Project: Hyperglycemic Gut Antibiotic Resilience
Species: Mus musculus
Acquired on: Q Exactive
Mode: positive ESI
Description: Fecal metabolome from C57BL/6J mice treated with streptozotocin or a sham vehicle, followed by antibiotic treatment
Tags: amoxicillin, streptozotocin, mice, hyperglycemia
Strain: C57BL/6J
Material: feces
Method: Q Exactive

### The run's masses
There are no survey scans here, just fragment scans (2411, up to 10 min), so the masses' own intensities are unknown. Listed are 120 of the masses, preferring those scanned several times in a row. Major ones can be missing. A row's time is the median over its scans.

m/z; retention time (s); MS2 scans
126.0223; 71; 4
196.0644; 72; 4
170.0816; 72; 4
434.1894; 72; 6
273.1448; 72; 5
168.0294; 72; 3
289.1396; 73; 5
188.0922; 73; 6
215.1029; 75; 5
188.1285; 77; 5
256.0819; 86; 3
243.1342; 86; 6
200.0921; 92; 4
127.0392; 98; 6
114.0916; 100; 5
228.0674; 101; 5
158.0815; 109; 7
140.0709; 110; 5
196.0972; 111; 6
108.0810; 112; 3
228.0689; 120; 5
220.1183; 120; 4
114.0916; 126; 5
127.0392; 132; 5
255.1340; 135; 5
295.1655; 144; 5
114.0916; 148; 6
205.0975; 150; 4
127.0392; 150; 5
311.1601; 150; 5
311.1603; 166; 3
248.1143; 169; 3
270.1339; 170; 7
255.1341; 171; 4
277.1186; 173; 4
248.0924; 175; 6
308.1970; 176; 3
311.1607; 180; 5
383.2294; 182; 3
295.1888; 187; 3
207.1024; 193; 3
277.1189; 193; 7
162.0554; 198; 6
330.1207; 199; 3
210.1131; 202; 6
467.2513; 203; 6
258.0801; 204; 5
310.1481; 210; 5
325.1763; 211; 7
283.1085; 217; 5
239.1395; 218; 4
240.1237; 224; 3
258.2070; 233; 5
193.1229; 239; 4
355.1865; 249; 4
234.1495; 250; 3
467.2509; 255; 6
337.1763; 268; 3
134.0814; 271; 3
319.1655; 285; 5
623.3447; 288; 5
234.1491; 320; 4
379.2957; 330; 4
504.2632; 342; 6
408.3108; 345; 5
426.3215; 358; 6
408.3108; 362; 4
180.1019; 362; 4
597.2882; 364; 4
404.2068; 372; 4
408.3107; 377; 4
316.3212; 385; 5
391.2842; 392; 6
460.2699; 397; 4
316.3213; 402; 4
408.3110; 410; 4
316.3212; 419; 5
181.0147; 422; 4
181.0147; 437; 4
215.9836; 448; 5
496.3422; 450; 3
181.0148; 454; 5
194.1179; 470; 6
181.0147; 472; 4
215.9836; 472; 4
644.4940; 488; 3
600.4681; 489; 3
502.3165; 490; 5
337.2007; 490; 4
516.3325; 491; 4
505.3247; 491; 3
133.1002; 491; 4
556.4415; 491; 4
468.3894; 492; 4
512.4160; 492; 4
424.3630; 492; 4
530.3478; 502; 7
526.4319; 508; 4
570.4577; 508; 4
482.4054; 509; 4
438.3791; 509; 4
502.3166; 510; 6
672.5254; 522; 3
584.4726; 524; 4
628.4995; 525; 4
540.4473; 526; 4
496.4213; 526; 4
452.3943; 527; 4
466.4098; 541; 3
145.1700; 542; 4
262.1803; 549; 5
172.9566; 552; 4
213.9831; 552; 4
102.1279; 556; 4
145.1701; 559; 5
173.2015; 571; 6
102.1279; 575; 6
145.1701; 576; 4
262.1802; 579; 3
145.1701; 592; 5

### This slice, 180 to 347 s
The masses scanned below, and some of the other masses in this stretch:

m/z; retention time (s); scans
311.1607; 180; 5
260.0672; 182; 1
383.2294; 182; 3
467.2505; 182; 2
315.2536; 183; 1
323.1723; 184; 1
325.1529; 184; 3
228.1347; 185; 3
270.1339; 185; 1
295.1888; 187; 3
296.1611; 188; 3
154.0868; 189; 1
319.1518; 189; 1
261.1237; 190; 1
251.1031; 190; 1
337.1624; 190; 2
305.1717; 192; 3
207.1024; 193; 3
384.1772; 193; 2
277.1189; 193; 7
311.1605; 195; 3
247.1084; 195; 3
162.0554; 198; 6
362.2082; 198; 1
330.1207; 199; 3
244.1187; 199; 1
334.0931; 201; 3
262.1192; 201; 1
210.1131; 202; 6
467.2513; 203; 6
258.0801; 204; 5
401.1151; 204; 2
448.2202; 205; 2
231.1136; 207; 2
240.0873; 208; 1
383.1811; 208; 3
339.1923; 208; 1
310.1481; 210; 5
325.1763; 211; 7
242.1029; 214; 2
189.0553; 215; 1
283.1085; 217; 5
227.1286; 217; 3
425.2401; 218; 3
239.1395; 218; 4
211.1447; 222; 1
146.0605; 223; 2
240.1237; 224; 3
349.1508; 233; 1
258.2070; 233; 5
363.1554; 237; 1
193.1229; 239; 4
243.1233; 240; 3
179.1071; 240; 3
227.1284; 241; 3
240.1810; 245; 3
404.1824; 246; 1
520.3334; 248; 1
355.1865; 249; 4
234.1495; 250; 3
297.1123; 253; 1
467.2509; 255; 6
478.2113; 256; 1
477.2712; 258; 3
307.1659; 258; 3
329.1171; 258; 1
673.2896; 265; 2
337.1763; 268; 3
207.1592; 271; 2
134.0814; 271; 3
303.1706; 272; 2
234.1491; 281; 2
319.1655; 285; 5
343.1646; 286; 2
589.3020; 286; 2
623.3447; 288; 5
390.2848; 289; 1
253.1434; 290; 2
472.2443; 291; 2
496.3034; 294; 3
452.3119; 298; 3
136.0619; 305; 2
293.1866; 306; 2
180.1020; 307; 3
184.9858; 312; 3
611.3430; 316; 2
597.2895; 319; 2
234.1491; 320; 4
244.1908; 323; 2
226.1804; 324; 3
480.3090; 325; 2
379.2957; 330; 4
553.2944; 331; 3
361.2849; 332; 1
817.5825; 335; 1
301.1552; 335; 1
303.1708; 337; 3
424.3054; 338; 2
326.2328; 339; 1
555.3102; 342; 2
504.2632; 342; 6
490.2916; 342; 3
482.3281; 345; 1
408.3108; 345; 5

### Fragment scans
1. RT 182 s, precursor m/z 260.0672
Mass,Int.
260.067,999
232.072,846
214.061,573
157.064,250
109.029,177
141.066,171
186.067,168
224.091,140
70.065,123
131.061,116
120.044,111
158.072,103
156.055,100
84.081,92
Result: Ion C12H10N3O4+, likely [M+H]+ of C12H9N3O4; structure open.
Candidates for C12H9N3O4 [M+H]+, with the chance of each:
- 6-(1,3-benzodioxol-5-ylamino)pyrazine-2-carboxylic acid, O=C(O)c1cncc(Nc2ccc3c(c2)OCO3)n1, p=18%
- other, p=82%
Annotated peaks:
- 260.067 = C12H10N3O4+ precursor
- 232.072 = C11H10N3O3+
- 214.061 = C11H8N3O2+
- 186.067 = C10H8N3O+
- 158.072 = C9H8N3+
- 157.064 = C11H9O+
- 156.055 = C9H6N3+
- 131.061 = C8H7N2+
- 120.044 = C7H6NO+
- 109.029 = C6H5O2+

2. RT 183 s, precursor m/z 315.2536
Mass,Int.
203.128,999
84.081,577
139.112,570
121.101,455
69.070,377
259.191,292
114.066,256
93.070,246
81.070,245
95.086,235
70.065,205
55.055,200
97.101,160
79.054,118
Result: Mass differences fit C4H8 to 259.191. Small ions: 139.112 C9H15O+, 114.066 C4H8N3O+, 97.101 C7H13+, 95.086 C7H11+, 93.070 C7H9+, 84.081 C5H10N+, 81.070 C6H9+, 79.054 C6H7+, 70.065 C4H8N+, 69.070 C5H9+, 55.055 C4H7+. Commonly read as 84.081 (lysine or pipecolate immonium), 70.065 (proline immonium), though other structures fit.

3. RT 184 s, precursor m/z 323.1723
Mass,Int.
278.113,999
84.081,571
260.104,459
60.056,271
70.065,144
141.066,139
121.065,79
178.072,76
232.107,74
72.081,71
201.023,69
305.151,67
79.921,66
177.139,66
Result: Composition C15H23N4O4+; not identified further.
Annotated peaks:
- 278.113 = C13H16N3O4+
- 260.104 = C13H14N3O3+
- 232.107 = C12H14N3O2+
- 177.139 = C11H17N2+
- 141.066 = C6H9N2O2+
- 121.065 = C8H9O+
- 84.081 = C5H10N+
- 72.081 = C4H10N+
- 70.065 = C4H8N+

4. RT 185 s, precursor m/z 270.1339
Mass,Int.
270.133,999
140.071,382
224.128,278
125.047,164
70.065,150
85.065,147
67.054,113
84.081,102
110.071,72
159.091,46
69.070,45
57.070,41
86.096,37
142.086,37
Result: Ion C13H20NO5+, likely [M+H]+ of C13H19NO5; structure open.
Annotated peaks:
- 270.133 = C13H20NO5+ precursor
- 224.128 = C12H18NO3+
- 142.086 = C7H12NO2+
- 140.071 = C7H10NO2+
- 125.047 = C6H7NO2+•
- 86.096 = C5H12N+
- 85.065 = C5H9O+
- 84.081 = C5H10N+
- 70.065 = C4H8N+
- 69.070 = C5H9+
- 67.054 = C5H7+
- 57.070 = C4H9+

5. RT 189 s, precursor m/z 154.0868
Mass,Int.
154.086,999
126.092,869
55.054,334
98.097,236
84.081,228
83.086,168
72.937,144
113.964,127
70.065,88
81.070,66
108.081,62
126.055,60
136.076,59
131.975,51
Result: Composition C8H12NO2+; not identified further.
Annotated peaks:
- 154.086 = C8H12NO2+ precursor
- 136.076 = C8H10NO+
- 126.092 = C7H12NO+
- 126.055 = C6H8NO2+
- 108.081 = C7H10N+
- 98.097 = C6H12N+
- 84.081 = C5H10N+
- 83.086 = C6H11+
- 81.070 = C6H9+
- 70.065 = C4H8N+
- 55.054 = C4H7+

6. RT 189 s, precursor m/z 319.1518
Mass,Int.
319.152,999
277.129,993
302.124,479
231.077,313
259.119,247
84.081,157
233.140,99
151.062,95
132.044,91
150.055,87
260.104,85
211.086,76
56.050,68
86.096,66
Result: Best formula C14H18N6O3 as [M+H]+; not identified further.
Annotated peaks:
- 319.152 = C14H19N6O3+ precursor
- 302.124 = C14H16N5O3+
- 277.129 = C13H17N4O3+
- 260.104 = C13H14N3O3+
- 259.119 = C13H15N4O2+
- 233.140 = C12H17N4O+
- 231.077 = C12H11N2O3+
- 151.062 = C6H7N4O+
- 150.055 = C8H8NO2+
- 132.044 = C8H6NO+
- 86.096 = C5H12N+
- 84.081 = C5H10N+
- 56.050 = C3H6N+

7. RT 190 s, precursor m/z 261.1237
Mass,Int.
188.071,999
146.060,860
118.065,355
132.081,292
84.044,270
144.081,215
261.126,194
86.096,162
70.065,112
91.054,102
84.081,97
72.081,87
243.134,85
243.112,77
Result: Composition C14H17N2O3+; not identified further.
Annotated peaks:
- 261.126 = C14H17N2O3+ precursor
- 243.112 = C14H15N2O2+
- 188.071 = C11H10NO2+
- 146.060 = C9H8NO+
- 144.081 = C10H10N+
- 132.081 = C9H10N+
- 118.065 = C8H8N+
- 91.054 = C7H7+
- 86.096 = C5H12N+
- 84.081 = C5H10N+
- 84.044 = C4H6NO+
- 72.081 = C4H10N+
- 70.065 = C4H8N+

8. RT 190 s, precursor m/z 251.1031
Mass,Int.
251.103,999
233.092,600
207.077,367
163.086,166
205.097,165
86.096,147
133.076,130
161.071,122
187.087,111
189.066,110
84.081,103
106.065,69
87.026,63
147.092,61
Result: Composition C12H15N2O4+; not identified further.
Annotated peaks:
- 251.103 = C12H15N2O4+ precursor
- 233.092 = C12H13N2O3+
- 207.077 = C10H11N2O3+
- 205.097 = C11H13N2O2+
- 189.066 = C10H9N2O2+
- 187.087 = C11H11N2O+
- 163.086 = C9H11N2O+
- 161.071 = C9H9N2O+
- 147.092 = C9H11N2+
- 133.076 = C8H9N2+
- 106.065 = C7H8N+
- 84.081 = C5H10N+

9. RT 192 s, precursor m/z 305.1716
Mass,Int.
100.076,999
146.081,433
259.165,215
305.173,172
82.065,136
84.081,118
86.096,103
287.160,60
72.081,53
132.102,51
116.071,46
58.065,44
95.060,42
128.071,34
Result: Ion C13H25N2O6+, likely [M+H]+ of C13H24N2O6; structure open.
Candidates for C13H24N2O6 [M+H]+, with the chance of each:
- CCC(C)C(NC(=O)C(NC(C)C(=O)O)C(C)O)C(=O)O (in silico), p=5%
- CCC(C)C(NC(=O)C(C)NC(C(=O)O)C(C)O)C(=O)O (in silico), p=5%
- other, p=90%
Annotated peaks:
- 305.173 = C13H25N2O6+ precursor
- 287.160 = C13H23N2O5+
- 259.165 = C12H23N2O4+
- 146.081 = C6H12NO3+
- 132.102 = C6H14NO2+
- 116.071 = C5H10NO2+
- 100.076 = C5H10NO+
- 95.060 = C5H7N2+
- 86.096 = C5H12N+
- 84.081 = C5H10N+
- 82.065 = C5H8N+
- 72.081 = C4H10N+
- 58.065 = C3H8N+

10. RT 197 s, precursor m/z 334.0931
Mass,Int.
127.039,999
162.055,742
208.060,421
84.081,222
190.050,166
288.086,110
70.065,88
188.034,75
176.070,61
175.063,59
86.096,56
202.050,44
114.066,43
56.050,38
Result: Best formula C16H15NO7 as [M+H]+; not identified further.
Annotated peaks:
- 288.086 = C15H14NO5+
- 208.060 = C10H10NO4+
- 202.050 = C11H8NO3+
- 190.050 = C10H8NO3+
- 188.034 = C10H6NO3+
- 176.070 = C10H10NO2+
- 162.055 = C9H8NO2+
- 127.039 = C6H7O3+
- 84.081 = C5H10N+
- 70.065 = C4H8N+

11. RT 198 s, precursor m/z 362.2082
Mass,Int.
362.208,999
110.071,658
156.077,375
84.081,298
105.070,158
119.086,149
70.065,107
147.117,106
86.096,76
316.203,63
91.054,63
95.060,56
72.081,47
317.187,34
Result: Formula only (level 4): ion C19H28N3O4+; adduct uncertain.
Annotated peaks:
- 362.208 = C19H28N3O4+ precursor
- 317.187 = C18H25N2O3+
- 316.203 = C18H26N3O2+
- 156.077 = C6H10N3O2+
- 147.117 = C11H15+
- 119.086 = C9H11+
- 110.071 = C5H8N3+
- 105.070 = C8H9+
- 95.060 = C5H7N2+
- 91.054 = C7H7+
- 86.096 = C5H12N+
- 84.081 = C5H10N+
- 72.081 = C4H10N+
- 70.065 = C4H8N+

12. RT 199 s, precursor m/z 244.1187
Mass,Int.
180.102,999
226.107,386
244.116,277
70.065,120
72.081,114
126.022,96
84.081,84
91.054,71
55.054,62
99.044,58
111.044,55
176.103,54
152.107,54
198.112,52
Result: Ion C11H18NO5+, likely [M+H]+ of C11H17NO5; structure open.
Candidates for C11H17NO5 [M+H]+, with the chance of each:
- CC(C)C(NC(=O)CC=CCC(=O)O)C(=O)O (in silico), p=15%
- CC(C(=O)O)=C(C)C(=O)NC(C(=O)O)C(C)C, p=10%
- other, p=75%
Annotated peaks:
- 244.116 = C11H18NO5+ precursor
- 226.107 = C11H16NO4+
- 198.112 = C10H16NO3+
- 180.102 = C10H14NO2+
- 152.107 = C9H14NO+
- 111.044 = C6H7O2+
- 99.044 = C5H7O2+
- 91.054 = C7H7+
- 84.081 = C5H10N+
- 72.081 = C4H10N+
- 70.065 = C4H8N+
- 55.054 = C4H7+

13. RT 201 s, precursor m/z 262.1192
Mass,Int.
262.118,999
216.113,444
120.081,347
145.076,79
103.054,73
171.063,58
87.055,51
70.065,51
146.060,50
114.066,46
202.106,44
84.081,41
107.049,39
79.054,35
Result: Ion C13H16N3O3+, likely [M+H]+ of C13H15N3O3; structure open.
Annotated peaks:
- 262.118 = C13H16N3O3+ precursor
- 216.113 = C12H14N3O+
- 171.063 = C6H9N3O3+•
- 146.060 = C9H8NO+
- 145.076 = C9H9N2+
- 120.081 = C8H10N+
- 114.066 = C4H8N3O+
- 107.049 = C7H7O+
- 103.054 = C8H7+
- 87.055 = C3H7N2O+
- 84.081 = C5H10N+
- 79.054 = C6H7+
- 70.065 = C4H8N+

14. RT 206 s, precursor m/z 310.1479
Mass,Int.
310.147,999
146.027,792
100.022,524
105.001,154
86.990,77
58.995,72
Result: Formula C16H23NO3S ([M+H]+), rings plus double bonds: 6. No structure assigned.
Annotated peaks:
- 310.147 = C16H24NO3S+ precursor
- 146.027 = C5H8NO2S+
- 105.001 = C3H5O2S+
- 100.022 = C4H6NS+
- 86.990 = C3H3OS+
- 58.995 = C2H3S+

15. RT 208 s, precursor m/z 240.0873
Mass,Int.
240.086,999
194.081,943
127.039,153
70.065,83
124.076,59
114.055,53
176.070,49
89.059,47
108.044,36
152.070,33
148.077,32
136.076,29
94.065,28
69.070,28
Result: Ion C11H14NO5+, likely [M+H]+ of C11H13NO5; structure open.
Candidates for C11H13NO5 [M+H]+, with the chance of each:
- O=C(O)C1CCCN1Cc1cc(=O)c(O)co1, p=45%
- O=C1CCOC(=O)C1=CN1CCCC1C(=O)O (in silico), p=4%
- other, p=51%
Annotated peaks:
- 240.086 = C11H14NO5+ precursor
- 194.081 = C10H12NO3+
- 176.070 = C10H10NO2+
- 127.039 = C6H7O3+
- 124.076 = C7H10NO+
- 114.055 = C5H8NO2+
- 89.059 = C4H9O2+
- 70.065 = C4H8N+

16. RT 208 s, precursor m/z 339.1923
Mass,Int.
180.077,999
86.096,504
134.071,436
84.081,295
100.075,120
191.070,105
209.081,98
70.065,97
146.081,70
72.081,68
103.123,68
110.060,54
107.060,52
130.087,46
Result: Small ions: 146.081 C6H12NO3+, 134.071 C7H8N3+, 110.060 C6H8NO+, 107.060 C6H7N2+, 103.123 C5H15N2+, 86.096 C5H12N+, 84.081 C5H10N+, 72.081 C4H10N+, 70.065 C4H8N+. Commonly read as 86.096 (leucine or isoleucine immonium), 84.081 (lysine or pipecolate immonium), though other structures fit.

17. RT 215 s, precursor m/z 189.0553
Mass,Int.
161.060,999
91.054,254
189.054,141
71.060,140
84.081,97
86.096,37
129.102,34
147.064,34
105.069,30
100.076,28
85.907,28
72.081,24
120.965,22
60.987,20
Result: Best ion formula, uncertain: C11H9O3+.
Annotated peaks:
- 189.054 = C11H9O3+ precursor
- 161.060 = C10H9O2+
- 91.054 = C7H7+

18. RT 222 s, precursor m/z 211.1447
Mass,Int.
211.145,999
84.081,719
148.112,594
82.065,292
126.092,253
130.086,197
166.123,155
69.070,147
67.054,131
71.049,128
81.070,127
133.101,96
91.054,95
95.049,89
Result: Composition C11H19N2O2+; not identified further. A better scan would help confirm this.
Candidates for C11H18N2O2 [M+H]+, with the chance of each:
- NC(CCCCNC1=CC=CC1)C(=O)O (in silico), p=9%
- NC(CCCCN1C=CC=CC1)C(=O)O (in silico), p=5%
- other, p=86%
Annotated peaks:
- 211.145 = C11H19N2O2+ precursor
- 166.123 = C10H16NO+
- 148.112 = C10H14N+
- 133.101 = C10H13+
- 130.086 = C6H12NO2+
- 126.092 = C7H12NO+
- 95.049 = C6H7O+
- 91.054 = C7H7+
- 84.081 = C5H10N+
- 82.065 = C5H8N+
- 81.070 = C6H9+
- 71.049 = C4H7O+
- 69.070 = C5H9+
- 67.054 = C5H7+

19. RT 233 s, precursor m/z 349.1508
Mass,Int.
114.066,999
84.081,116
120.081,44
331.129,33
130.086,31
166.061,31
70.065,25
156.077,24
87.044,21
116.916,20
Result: Small ions: 114.066 C4H8N3O+, 84.081 C5H10N+. Formula candidates: C16H21N4O5+, score 0.45.

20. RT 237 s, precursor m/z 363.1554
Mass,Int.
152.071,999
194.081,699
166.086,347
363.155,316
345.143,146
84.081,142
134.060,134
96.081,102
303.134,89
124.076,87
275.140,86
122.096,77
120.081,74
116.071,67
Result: Ion C18H23N2O6+, likely [M+H]+ of C18H22N2O6; structure open.
Annotated peaks:
- 363.155 = C18H23N2O6+ precursor
- 345.143 = C18H21N2O5+
- 303.134 = C16H19N2O4+
- 275.140 = C15H19N2O3+
- 194.081 = C10H12NO3+
- 166.086 = C9H12NO2+
- 152.071 = C8H10NO2+
- 134.060 = C8H8NO+
- 124.076 = C7H10NO+
- 122.096 = C8H12N+
- 120.081 = C8H10N+
- 116.071 = C5H10NO2+
- 96.081 = C6H10N+
- 84.081 = C5H10N+

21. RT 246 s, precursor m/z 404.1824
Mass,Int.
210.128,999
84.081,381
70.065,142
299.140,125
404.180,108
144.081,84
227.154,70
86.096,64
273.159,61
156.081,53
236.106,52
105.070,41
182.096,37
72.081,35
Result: Formula candidates: C20H26N3O6+, score 0.74. Top candidate: [M+H]+ of C20H25N3O6. Under C20H26N3O6+: peaks explained: 299.140 C17H19N2O3+, 273.159 C16H21N2O2+, 236.106 C16H14NO+, 227.154 C15H19N2+, 210.128 C15H16N+, 156.081 C11H10N+, 144.081 C10H10N+, 105.070 C8H9+, 86.096 C5H12N+, 84.081 C5H10N+, 70.065 C4H8N+.

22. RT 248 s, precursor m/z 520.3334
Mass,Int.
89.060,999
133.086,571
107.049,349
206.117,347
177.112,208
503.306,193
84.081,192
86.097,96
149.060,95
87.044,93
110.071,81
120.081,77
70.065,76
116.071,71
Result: Best ion formula, uncertain: C22H50NO12+. Class: Organooxygen compounds.
Annotated peaks:
- 503.306 = C22H47O12+
- 206.117 = C12H16NO2+
- 177.112 = C8H17O4+
- 149.060 = C9H9O2+
- 133.086 = C6H13O3+
- 107.049 = C7H7O+
- 89.060 = C4H9O2+
- 87.044 = C4H7O2+

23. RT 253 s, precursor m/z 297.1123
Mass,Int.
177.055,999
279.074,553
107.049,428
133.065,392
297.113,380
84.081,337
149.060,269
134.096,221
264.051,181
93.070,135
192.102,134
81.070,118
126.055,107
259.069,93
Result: Small ions: 134.096 C9H12N+, 126.055 C6H8NO2+, 107.049 C7H7O+, 93.070 C7H9+, 84.081 C5H10N+, 81.070 C6H9+. Commonly read as 84.081 (lysine or pipecolate immonium), though other structures fit.

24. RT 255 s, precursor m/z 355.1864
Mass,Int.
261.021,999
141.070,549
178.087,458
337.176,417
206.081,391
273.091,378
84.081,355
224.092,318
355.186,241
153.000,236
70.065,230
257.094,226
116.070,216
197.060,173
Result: Ion C17H27N2O6+, likely [M+H]+ of C17H26N2O6; structure open. A better scan would help confirm this.
Annotated peaks:
- 355.186 = C17H27N2O6+ precursor
- 337.176 = C17H25N2O5+
- 224.092 = C11H14NO4+
- 206.081 = C11H12NO3+
- 178.087 = C10H12NO2+
- 141.070 = C11H9+
- 116.070 = C5H10NO2+
- 84.081 = C5H10N+
- 70.065 = C4H8N+

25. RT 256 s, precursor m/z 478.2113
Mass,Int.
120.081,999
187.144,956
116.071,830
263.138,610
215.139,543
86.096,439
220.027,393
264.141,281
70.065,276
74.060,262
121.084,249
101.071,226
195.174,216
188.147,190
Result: Small ions: 120.081 C8H10N+, 116.071 C5H10NO2+, 101.071 C4H9N2O+, 86.096 C5H12N+, 74.060 C3H8NO+, 70.065 C4H8N+. Commonly read as 120.081 (phenylalanine immonium), 86.096 (leucine or isoleucine immonium), 70.065 (proline immonium), though other structures fit.

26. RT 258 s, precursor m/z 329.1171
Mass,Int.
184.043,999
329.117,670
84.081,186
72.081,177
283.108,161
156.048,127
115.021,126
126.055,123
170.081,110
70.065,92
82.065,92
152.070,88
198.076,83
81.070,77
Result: Ion C14H21N2O5S+, likely [M+H]+ of C14H20N2O5S; structure open.
Annotated peaks:
- 329.117 = C14H21N2O5S+ precursor
- 198.076 = C9H12NO4+
- 184.043 = C8H10NO2S+
- 170.081 = C8H12NO3+
- 156.048 = C7H10NOS+
- 152.070 = C8H10NO2+
- 126.055 = C6H8NO2+
- 115.021 = C5H7OS+
- 84.081 = C5H10N+
- 82.065 = C5H8N+
- 81.070 = C6H9+
- 72.081 = C4H10N+
- 70.065 = C4H8N+

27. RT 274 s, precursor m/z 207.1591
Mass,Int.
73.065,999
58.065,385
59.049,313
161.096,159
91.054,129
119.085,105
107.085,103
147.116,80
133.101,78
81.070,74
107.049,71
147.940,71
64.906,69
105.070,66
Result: Best ion formula, uncertain: C10H23O4+. This spectrum alone may not be enough to confirm it.
Annotated peaks:
- 119.085 = C9H11+
- 107.085 = C8H11+
- 105.070 = C8H9+
- 91.054 = C7H7+
- 81.070 = C6H9+
- 73.065 = C4H9O+
- 59.049 = C3H7O+

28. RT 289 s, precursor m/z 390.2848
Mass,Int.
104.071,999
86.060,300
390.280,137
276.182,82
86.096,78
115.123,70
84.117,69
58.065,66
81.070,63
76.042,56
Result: Small ions: 104.071 C4H10NO2+, 86.096 C5H12N+, 86.060 C4H8NO+, 81.070 C6H9+, 58.065 C3H8N+. Formula candidates: C20H40NO6+, score 0.68.

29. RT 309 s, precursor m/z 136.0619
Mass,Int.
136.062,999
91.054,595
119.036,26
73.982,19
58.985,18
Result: Composition C5H6N5+; not identified further.

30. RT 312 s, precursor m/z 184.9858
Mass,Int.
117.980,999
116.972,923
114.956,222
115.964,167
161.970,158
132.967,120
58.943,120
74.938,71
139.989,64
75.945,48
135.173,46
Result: Likely inorganic or metal-containing ion.

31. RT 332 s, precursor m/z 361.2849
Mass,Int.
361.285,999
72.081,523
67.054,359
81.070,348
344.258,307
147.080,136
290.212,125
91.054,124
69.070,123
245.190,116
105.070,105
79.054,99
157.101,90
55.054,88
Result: Best ion formula, uncertain: C22H37N2O2+.
Annotated peaks:
- 361.285 = C22H37N2O2+ precursor
- 344.258 = C22H34NO2+
- 290.212 = C18H28NO2+
- 245.190 = C17H25O+
- 157.101 = C12H13+
- 147.080 = C10H11O+
- 105.070 = C8H9+
- 91.054 = C7H7+
- 81.070 = C6H9+
- 79.054 = C6H7+
- 72.081 = C4H10N+
- 69.070 = C5H9+
- 67.054 = C5H7+
- 55.054 = C4H7+

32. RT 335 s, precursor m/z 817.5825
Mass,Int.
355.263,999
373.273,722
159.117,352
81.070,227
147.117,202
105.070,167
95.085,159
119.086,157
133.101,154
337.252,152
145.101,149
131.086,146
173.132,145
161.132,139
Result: Composition C48H81O10+; not identified further. Class: Steroids and steroid derivatives.
Annotated peaks:
- 373.273 = C24H37O3+
- 355.263 = C24H35O2+
- 337.252 = C24H33O+
- 173.132 = C13H17+
- 161.132 = C12H17+
- 159.117 = C12H15+
- 147.117 = C11H15+
- 145.101 = C11H13+
- 133.101 = C10H13+
- 131.086 = C10H11+
- 119.086 = C9H11+
- 105.070 = C8H9+
- 95.085 = C7H11+
- 81.070 = C6H9+

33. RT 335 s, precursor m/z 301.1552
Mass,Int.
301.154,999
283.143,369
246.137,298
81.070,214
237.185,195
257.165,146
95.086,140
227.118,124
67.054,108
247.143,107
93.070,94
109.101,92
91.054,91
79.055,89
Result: Ion C17H21N2O3+, likely [M+H]+ of C17H20N2O3; structure open.
Candidates for C17H20N2O3 [M+H]+, with the chance of each:
- C=CC1=C(C)C(=O)NC1=CC1=NC(C)C(CCC(=O)O)=C1C, p=17%
- C=CC1=C(C)C(=Cc2[nH]c(C)c(CCC(=O)O)c2C)NC1=O, p=6%
- other, p=77%
Annotated peaks:
- 301.154 = C17H21N2O3+ precursor
- 283.143 = C17H19N2O2+
- 257.165 = C16H21N2O+
- 247.143 = C14H19N2O2+
- 246.137 = C14H18N2O2+•
- 227.118 = C14H15N2O+
- 109.101 = C8H13+
- 95.086 = C7H11+
- 93.070 = C7H9+
- 91.054 = C7H7+
- 81.070 = C6H9+
- 79.055 = C6H7+
- 67.054 = C5H7+

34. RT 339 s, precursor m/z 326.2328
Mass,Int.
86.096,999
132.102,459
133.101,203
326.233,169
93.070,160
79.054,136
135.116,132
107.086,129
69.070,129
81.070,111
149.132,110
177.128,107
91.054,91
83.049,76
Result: Composition C18H32NO4+; not identified further.
Candidates for C18H31NO4 [M+H]+, with the chance of each:
- N-<9,10-dihydrojasmonoyl>-(S)-isoleucine, CCCCCC1C(=O)CCC1CC(=O)NC(C(=O)O)C(C)CC, p=21%
- other, p=79%
Annotated peaks:
- 326.233 = C18H32NO4+ precursor
- 177.128 = C12H17O+
- 149.132 = C11H17+
- 135.116 = C10H15+
- 133.101 = C10H13+
- 132.102 = C6H14NO2+
- 107.086 = C8H11+
- 93.070 = C7H9+
- 91.054 = C7H7+
- 86.096 = C5H12N+
- 83.049 = C5H7O+
- 81.070 = C6H9+
- 79.054 = C6H7+
- 69.070 = C5H9+

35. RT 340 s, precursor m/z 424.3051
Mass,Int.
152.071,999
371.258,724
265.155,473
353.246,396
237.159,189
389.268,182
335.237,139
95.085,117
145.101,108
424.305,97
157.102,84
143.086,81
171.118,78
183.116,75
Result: Composition C24H42NO5+; not identified further.
Annotated peaks:
- 424.305 = C24H42NO5+ precursor
- 389.268 = C24H37O4+
- 371.258 = C24H35O3+
- 335.237 = C24H31O+
- 183.116 = C14H15+
- 171.118 = C13H15+
- 157.102 = C12H13+
- 152.071 = C8H10NO2+
- 145.101 = C11H13+
- 143.086 = C11H11+
- 95.085 = C7H11+

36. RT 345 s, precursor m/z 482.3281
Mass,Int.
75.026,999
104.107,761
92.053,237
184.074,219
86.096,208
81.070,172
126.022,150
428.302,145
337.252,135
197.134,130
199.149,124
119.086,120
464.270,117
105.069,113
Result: [M+H]+ of C27H47NO4S; a weak lead is CSCCNC1CCC2(C)C(C1)CC(O)C1C2CC(O)C2(C)C(C(C)CCC(=O)O)CCC12 or something close to it.
Annotated peaks:
- 337.252 = C24H33O+
- 199.149 = C15H19+
- 126.022 = C2H8NO3S+
- 119.086 = C9H11+
- 105.069 = C8H9+
- 104.107 = C5H14NO+
- 92.053 = C3H10NS+
- 86.096 = C5H12N+
- 81.070 = C6H9+
- 75.026 = C3H7S+

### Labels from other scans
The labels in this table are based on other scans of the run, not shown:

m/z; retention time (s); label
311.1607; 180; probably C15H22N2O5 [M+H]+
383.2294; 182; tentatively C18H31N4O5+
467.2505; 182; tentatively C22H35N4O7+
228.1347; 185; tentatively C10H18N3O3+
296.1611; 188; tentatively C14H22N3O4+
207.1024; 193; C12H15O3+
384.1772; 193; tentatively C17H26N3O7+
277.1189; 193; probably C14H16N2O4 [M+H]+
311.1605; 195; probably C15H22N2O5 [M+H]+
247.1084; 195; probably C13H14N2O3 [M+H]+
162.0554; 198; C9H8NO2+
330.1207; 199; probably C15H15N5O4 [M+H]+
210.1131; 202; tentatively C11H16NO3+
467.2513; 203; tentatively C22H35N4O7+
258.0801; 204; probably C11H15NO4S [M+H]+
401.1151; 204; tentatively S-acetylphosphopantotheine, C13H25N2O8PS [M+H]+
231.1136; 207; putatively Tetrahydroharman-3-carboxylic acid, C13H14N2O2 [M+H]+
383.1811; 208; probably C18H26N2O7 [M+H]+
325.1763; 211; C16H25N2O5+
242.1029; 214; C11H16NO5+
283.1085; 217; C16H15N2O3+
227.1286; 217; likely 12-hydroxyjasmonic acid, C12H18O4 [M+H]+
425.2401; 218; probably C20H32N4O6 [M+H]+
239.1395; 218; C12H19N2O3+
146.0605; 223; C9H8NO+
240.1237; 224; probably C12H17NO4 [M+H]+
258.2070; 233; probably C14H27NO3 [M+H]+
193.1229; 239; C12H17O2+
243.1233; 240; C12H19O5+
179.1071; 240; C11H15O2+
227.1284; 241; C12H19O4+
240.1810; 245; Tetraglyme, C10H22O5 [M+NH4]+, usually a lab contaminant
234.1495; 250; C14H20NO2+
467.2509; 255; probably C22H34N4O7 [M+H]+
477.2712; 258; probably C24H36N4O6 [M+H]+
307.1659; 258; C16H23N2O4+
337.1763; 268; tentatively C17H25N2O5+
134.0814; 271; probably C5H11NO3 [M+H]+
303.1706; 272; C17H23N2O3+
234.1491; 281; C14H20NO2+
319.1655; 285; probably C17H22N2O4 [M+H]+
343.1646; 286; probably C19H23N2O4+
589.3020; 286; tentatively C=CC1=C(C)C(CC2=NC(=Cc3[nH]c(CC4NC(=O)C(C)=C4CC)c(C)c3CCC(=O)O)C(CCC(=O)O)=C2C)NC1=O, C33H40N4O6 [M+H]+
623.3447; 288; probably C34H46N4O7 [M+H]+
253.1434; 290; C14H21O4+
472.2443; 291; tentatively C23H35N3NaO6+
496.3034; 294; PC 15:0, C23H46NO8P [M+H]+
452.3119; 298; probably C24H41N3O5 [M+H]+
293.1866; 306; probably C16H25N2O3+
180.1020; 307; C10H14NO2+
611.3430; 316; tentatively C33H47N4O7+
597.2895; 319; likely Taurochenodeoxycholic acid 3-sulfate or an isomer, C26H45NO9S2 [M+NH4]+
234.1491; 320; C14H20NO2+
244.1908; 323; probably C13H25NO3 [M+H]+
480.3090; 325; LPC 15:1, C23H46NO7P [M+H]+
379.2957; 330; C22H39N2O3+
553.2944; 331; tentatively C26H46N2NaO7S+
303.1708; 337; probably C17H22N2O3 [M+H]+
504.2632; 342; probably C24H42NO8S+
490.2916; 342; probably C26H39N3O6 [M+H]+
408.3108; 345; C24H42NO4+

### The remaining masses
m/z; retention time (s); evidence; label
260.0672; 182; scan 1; probably C12H9N3O4 [M+H]+
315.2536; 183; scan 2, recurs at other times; not assigned (perhaps background, or a peak's tail)
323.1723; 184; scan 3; C15H23N4O4+
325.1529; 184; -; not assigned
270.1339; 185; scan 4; probably C13H19NO5 [M+H]+
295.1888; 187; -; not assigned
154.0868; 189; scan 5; C8H12NO2+
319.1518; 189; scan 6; probably C14H18N6O3 [M+H]+
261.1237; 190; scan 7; C14H17N2O3+
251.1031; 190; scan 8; C12H15N2O4+
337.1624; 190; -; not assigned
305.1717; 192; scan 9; probably C13H24N2O6 [M+H]+
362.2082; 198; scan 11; C19H28N3O4+
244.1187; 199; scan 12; probably C11H17NO5 [M+H]+
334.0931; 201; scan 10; probably C16H15NO7 [M+H]+
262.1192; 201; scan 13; probably C13H15N3O3 [M+H]+
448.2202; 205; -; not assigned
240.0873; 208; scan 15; probably C11H13NO5 [M+H]+
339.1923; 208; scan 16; not assigned
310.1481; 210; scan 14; probably C16H23NO3S [M+H]+
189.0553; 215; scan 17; tentatively C11H9O3+
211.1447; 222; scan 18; probably C11H19N2O2+
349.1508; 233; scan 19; not assigned
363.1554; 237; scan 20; probably C18H22N2O6 [M+H]+
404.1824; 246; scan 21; not assigned
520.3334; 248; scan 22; tentatively C22H50NO12+
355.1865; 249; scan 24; probably C17H26N2O6 [M+H]+
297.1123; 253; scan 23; not assigned
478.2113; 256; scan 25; not assigned
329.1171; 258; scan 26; probably C14H20N2O5S [M+H]+
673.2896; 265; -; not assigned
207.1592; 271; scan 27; tentatively C10H23O4+
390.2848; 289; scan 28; not assigned
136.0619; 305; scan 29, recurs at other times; probably C5H6N5+ (perhaps background, or a peak's tail)
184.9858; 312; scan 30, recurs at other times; probably an inorganic or metal-containing ion (perhaps background, or a peak's tail)
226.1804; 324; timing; probably [M+H-H2O]+ of the molecule that gives 244.1908 (C13H25NO3)
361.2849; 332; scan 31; tentatively C22H37N2O2+
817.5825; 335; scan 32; C48H81O10+
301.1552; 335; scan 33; probably C17H20N2O3 [M+H]+
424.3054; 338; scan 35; C24H42NO5+
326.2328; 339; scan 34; C18H32NO4+
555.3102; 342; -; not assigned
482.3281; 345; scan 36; tentatively CSCCNC1CCC2(C)C(C1)CC(O)C1C2CC(O)C2(C)C(C(C)CCC(=O)O)CCC12 or an isomer, C27H47NO4S [M+H]+

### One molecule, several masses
- At 323 s, 2 masses probably come from one molecule, C13H25NO3: 244.1908 [M+H]+ and 226.1804 [M+H-H2O]+.